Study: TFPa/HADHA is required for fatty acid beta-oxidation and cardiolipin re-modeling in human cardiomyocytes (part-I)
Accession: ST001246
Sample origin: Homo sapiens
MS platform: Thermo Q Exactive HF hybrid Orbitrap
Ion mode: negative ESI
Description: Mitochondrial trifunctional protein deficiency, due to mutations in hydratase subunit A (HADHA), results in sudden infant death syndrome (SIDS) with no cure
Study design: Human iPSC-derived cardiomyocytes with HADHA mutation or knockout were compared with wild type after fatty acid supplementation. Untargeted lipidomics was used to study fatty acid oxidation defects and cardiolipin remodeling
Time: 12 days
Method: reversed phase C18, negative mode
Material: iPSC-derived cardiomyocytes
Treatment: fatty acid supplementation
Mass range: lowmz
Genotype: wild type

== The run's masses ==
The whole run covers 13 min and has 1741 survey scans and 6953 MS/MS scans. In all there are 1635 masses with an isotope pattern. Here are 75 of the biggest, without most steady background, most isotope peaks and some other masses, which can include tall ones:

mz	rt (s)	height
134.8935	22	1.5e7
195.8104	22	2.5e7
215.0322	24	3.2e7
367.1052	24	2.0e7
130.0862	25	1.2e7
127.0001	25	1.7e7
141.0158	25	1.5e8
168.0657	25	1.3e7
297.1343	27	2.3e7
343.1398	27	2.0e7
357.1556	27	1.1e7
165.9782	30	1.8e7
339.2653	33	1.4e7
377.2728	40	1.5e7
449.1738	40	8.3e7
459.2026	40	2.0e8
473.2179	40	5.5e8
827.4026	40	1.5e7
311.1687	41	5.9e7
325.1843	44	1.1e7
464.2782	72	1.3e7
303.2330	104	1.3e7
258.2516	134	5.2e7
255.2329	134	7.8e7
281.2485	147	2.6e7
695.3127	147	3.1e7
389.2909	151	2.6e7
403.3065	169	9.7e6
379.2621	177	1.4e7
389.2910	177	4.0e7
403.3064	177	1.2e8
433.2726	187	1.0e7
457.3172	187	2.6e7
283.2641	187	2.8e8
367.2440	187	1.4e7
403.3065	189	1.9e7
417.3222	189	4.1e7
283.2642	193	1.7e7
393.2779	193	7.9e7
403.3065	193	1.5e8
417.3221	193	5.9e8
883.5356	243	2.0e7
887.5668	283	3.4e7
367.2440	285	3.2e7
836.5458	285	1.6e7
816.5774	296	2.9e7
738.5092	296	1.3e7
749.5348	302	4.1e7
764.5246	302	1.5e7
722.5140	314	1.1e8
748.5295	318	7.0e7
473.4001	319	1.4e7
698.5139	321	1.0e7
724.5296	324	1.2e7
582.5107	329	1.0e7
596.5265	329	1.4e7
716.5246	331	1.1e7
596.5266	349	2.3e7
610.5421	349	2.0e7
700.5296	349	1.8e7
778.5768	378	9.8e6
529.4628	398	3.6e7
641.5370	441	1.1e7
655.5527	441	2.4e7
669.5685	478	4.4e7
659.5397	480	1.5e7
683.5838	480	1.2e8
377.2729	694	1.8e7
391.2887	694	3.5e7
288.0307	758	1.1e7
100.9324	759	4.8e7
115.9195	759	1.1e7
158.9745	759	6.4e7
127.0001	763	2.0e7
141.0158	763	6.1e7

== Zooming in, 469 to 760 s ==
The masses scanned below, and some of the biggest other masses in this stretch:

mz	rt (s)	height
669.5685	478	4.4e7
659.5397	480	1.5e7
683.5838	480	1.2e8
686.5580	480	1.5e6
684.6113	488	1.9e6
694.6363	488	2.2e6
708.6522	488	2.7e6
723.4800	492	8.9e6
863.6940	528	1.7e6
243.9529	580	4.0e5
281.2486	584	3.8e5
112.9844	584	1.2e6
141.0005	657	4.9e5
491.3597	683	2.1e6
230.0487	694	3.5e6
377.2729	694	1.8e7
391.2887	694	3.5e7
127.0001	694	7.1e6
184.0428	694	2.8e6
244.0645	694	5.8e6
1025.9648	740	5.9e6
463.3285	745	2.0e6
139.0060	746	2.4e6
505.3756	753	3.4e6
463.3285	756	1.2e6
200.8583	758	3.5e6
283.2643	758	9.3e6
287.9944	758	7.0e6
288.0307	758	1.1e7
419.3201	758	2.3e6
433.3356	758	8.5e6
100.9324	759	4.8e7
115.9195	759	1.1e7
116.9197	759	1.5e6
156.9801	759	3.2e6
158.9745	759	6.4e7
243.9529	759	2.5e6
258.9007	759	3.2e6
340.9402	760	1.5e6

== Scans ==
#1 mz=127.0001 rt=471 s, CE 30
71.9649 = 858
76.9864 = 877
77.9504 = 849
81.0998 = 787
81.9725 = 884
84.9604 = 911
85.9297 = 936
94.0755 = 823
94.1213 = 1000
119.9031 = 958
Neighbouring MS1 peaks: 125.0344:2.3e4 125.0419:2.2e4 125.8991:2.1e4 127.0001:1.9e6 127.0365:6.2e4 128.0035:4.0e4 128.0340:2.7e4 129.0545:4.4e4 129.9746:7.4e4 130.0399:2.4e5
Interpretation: Likely inorganic or metal-containing ion. Confidence 0.65.

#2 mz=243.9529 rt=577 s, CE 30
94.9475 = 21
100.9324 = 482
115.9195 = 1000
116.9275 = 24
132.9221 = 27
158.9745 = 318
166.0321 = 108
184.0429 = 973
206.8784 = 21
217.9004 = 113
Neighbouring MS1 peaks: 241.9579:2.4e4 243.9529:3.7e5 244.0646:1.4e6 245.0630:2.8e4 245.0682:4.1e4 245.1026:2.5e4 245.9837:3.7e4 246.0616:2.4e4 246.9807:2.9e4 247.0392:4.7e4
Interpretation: Likely inorganic or metal-containing ion. Confidence 0.80. The spectrum may be mixed.

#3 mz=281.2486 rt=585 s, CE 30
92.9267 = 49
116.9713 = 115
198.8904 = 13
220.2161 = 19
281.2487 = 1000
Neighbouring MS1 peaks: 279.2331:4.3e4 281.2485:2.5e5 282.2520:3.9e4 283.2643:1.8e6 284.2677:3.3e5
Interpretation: Likely inorganic or metal-containing ion. A better scan would help confirm this. Confidence 0.78.

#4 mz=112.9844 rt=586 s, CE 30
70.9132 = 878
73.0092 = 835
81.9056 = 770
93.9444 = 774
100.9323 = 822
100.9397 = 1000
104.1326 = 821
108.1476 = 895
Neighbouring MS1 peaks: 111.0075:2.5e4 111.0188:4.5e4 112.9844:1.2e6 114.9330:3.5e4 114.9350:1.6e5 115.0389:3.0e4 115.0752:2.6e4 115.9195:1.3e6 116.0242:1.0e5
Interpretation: Likely inorganic or metal-containing ion. Confidence 0.65.

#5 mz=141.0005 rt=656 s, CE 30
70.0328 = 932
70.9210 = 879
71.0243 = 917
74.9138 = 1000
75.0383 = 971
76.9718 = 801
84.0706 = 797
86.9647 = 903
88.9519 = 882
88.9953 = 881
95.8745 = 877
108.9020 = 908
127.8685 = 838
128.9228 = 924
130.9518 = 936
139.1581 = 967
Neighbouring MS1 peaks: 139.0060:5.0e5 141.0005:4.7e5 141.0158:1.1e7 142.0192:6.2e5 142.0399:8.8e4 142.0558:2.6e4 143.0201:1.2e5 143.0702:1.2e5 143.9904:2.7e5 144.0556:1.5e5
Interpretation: Likely inorganic or metal-containing ion. Confidence 0.65. The spectrum may be mixed.

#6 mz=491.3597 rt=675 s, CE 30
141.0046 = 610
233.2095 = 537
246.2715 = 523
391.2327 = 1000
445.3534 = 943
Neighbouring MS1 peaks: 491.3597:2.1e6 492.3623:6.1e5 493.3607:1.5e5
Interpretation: The ion is C26H51O8-. Confidence 0.96.
Assigned peaks: 391.2327: C19H35O8-; 445.3534: C25H49O6- (CH2O2 lost)

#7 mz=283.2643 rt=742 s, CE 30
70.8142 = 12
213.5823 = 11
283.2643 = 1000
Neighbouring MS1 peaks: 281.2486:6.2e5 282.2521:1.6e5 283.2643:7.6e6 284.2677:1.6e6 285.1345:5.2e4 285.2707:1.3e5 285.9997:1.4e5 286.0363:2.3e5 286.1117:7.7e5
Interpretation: Best ion formula, uncertain: C18H35O2-. May be an in-source fragment.

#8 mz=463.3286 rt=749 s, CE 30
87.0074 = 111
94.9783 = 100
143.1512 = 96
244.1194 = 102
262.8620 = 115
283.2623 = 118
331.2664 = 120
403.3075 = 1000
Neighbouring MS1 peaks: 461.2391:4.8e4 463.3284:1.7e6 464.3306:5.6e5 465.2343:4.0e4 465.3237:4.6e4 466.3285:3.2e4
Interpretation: The ion is C24H47O8-. A better scan would help confirm this. Confidence 0.95.
Assigned peaks: 403.3075: C22H43O6- (C2H4O2 lost)

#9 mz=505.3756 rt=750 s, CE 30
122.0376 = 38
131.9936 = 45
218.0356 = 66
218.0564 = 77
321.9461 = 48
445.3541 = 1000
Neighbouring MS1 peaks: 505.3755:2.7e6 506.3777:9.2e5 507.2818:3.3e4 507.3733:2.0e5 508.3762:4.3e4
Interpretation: Best ion formula, uncertain: C27H53O8-. Confidence 0.72.
Assigned peaks: 445.3541: C25H49O6- (C2H4O2 lost)

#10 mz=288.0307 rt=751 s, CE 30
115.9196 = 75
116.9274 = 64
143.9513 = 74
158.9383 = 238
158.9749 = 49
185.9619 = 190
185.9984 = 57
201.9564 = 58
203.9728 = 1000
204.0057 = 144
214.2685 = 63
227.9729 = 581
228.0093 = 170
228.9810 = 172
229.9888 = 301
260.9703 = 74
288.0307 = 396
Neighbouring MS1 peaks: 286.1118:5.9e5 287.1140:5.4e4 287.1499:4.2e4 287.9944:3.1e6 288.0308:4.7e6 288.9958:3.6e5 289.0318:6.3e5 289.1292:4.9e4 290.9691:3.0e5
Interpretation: Likely inorganic or metal-containing ion. Confidence 0.80.

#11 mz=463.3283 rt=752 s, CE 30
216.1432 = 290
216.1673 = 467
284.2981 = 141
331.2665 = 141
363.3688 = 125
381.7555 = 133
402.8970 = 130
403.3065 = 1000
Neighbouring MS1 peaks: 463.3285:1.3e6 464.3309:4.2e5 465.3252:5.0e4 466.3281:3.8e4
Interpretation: Best ion formula, uncertain: C24H47O8-. Much of the strong signal is not assigned to this ion.

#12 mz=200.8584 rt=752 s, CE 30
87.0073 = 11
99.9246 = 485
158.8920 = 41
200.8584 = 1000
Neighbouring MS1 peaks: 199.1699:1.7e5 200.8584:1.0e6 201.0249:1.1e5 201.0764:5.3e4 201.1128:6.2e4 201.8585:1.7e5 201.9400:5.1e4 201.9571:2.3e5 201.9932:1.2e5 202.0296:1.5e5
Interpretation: Likely inorganic or metal-containing ion. Confidence 0.80.

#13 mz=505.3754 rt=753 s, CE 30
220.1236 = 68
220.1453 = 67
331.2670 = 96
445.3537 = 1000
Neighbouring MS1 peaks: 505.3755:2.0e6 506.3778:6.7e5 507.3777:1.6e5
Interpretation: Best ion formula, uncertain: C27H53O8-. Confidence 0.72.
Assigned peaks: 445.3537: C25H49O6- (C2H4O2 lost)

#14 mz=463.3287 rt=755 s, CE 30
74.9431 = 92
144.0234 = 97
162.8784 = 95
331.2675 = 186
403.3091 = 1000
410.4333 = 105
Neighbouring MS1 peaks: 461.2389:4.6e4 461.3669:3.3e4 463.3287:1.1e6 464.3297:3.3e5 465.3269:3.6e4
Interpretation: The ion is C24H47O8-. A better scan would help confirm this.

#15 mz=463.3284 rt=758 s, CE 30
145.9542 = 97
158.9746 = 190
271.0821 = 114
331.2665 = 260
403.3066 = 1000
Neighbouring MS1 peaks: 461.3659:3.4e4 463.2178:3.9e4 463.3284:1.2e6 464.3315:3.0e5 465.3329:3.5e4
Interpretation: Best ion formula, uncertain: C24H47O8-. Confidence 0.90.
Assigned peaks: 403.3066: C22H43O6- (C2H4O2 lost)

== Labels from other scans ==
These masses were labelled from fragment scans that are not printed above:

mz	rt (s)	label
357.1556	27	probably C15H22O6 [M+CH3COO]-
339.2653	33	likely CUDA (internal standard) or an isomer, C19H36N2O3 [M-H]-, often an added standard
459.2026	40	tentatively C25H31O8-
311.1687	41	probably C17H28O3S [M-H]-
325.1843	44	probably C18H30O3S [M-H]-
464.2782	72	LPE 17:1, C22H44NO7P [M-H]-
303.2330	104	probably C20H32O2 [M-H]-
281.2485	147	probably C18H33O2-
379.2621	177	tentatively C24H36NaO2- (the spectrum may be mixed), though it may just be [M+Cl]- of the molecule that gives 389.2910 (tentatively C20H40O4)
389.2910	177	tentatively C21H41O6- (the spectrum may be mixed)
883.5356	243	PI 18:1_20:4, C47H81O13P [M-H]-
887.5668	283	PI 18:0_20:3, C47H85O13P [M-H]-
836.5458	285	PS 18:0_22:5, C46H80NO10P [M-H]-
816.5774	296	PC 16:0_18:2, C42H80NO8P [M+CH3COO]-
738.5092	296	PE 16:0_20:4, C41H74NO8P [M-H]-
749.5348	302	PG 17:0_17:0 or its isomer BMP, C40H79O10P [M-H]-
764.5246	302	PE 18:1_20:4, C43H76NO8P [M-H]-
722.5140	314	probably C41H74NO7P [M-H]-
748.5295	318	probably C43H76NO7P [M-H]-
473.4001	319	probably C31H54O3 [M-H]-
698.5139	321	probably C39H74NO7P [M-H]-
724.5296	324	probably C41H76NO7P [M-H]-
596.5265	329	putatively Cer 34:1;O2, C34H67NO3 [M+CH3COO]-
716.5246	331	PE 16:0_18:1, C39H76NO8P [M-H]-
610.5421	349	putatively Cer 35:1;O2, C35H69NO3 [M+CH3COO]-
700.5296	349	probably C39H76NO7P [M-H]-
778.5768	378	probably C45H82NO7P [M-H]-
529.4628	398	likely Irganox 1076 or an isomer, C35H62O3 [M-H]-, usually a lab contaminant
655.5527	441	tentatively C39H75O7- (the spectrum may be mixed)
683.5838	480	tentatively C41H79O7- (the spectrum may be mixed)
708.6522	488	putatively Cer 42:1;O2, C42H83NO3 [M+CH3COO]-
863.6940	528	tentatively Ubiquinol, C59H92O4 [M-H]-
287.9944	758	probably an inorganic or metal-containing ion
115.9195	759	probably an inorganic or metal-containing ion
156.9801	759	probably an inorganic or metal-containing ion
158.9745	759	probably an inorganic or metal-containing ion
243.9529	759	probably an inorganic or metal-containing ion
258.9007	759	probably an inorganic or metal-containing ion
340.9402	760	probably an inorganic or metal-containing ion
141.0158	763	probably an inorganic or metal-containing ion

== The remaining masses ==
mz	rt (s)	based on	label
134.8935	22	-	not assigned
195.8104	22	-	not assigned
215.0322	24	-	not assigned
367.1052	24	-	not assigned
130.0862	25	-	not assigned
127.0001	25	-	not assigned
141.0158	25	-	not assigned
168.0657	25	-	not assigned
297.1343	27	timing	probably [M-H]- of the molecule that gives 357.1556 (C15H22O6)
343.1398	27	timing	probably [M+HCOO]- of the molecule that gives 357.1556 (C15H22O6)
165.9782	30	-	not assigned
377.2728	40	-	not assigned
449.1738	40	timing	probably [M+Cl]- of the molecule that gives 459.2026 (tentatively C24H30O6)
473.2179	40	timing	probably [M+CH3COO]- of the molecule that gives 459.2026 (tentatively C24H30O6)
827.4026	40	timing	probably [2M-H]- of the molecule that gives 459.2026 (tentatively C24H30O6)
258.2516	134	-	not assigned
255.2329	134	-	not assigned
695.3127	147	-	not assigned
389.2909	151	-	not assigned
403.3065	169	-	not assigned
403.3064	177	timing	probably [M+CH3COO]- of the molecule that gives 389.2910 (tentatively C20H40O4)
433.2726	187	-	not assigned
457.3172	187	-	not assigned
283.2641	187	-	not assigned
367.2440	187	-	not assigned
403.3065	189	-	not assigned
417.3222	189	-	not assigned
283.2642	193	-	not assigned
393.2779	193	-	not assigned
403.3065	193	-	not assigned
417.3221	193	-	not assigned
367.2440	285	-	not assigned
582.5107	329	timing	probably [M+HCOO]- of the molecule that gives 596.5265 (putatively Cer 34:1;O2)
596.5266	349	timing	probably [M+HCOO]- of the molecule that gives 610.5421 (putatively Cer 35:1;O2)
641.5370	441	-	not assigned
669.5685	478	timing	probably [M+HCOO]- of the molecule that gives 683.5838 (tentatively C39H76O5)
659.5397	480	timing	probably [M+Cl]- of the molecule that gives 683.5838 (tentatively C39H76O5)
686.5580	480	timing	probably [M+NO3]- of the molecule that gives 683.5838 (tentatively C39H76O5)
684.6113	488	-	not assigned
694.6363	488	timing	probably [M+HCOO]- of the molecule that gives 708.6522 (putatively Cer 42:1;O2)
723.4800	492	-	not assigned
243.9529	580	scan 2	probably an inorganic or metal-containing ion
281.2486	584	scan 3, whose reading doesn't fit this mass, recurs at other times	not assigned (perhaps background, or a peak's tail)
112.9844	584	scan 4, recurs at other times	probably an inorganic or metal-containing ion (perhaps background, or a peak's tail)
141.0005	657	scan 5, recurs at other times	probably an inorganic or metal-containing ion (perhaps background, or a peak's tail)
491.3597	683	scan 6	C26H51O8-
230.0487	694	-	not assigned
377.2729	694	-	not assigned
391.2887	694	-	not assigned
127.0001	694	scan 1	probably an inorganic or metal-containing ion
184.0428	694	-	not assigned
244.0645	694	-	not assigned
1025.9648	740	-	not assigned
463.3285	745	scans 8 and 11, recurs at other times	probably C24H47O8- (perhaps background, or a peak's tail)
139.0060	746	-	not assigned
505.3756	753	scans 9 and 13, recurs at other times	tentatively C27H53O8- (perhaps background, or a peak's tail)
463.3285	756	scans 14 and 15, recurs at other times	probably C24H47O8- (perhaps background, or a peak's tail)
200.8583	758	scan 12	probably an inorganic or metal-containing ion
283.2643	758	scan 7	tentatively C18H35O2-
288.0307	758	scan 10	probably an inorganic or metal-containing ion
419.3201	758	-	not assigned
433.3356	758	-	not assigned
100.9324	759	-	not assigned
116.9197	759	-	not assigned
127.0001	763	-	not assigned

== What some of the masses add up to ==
- At 27 s, 3 masses probably come from one molecule, C15H22O6: 357.1556 [M+CH3COO]-, 297.1343 [M-H]- and 343.1398 [M+HCOO]-.
- At 40 s, 4 masses probably come from one molecule, C24H30O6: 459.2026 [M+HCOO]-, 473.2179 [M+CH3COO]-, 449.1738 [M+Cl]- and 827.4026 [2M-H]-.
- At 177 s, 2 masses probably come from one molecule, C20H40O4: 389.2910 [M+HCOO]- and 403.3064 [M+CH3COO]-.
- At 329 s, 2 masses probably come from one molecule, putatively Cer 34:1;O2 (C34H67NO3): 596.5265 [M+CH3COO]- and 582.5107 [M+HCOO]-.
- At 349 s, 2 masses probably come from one molecule, putatively Cer 35:1;O2 (C35H69NO3): 610.5421 [M+CH3COO]- and 596.5266 [M+HCOO]-.
- At 480 s, 4 masses probably come from one molecule, C39H76O5: 683.5838 [M+CH3COO]-, 669.5685 [M+HCOO]-, 659.5397 [M+Cl]- and 686.5580 [M+NO3]-.
- At 488 s, 2 masses probably come from one molecule, putatively Cer 42:1;O2 (C42H83NO3): 708.6522 [M+CH3COO]- and 694.6363 [M+HCOO]-.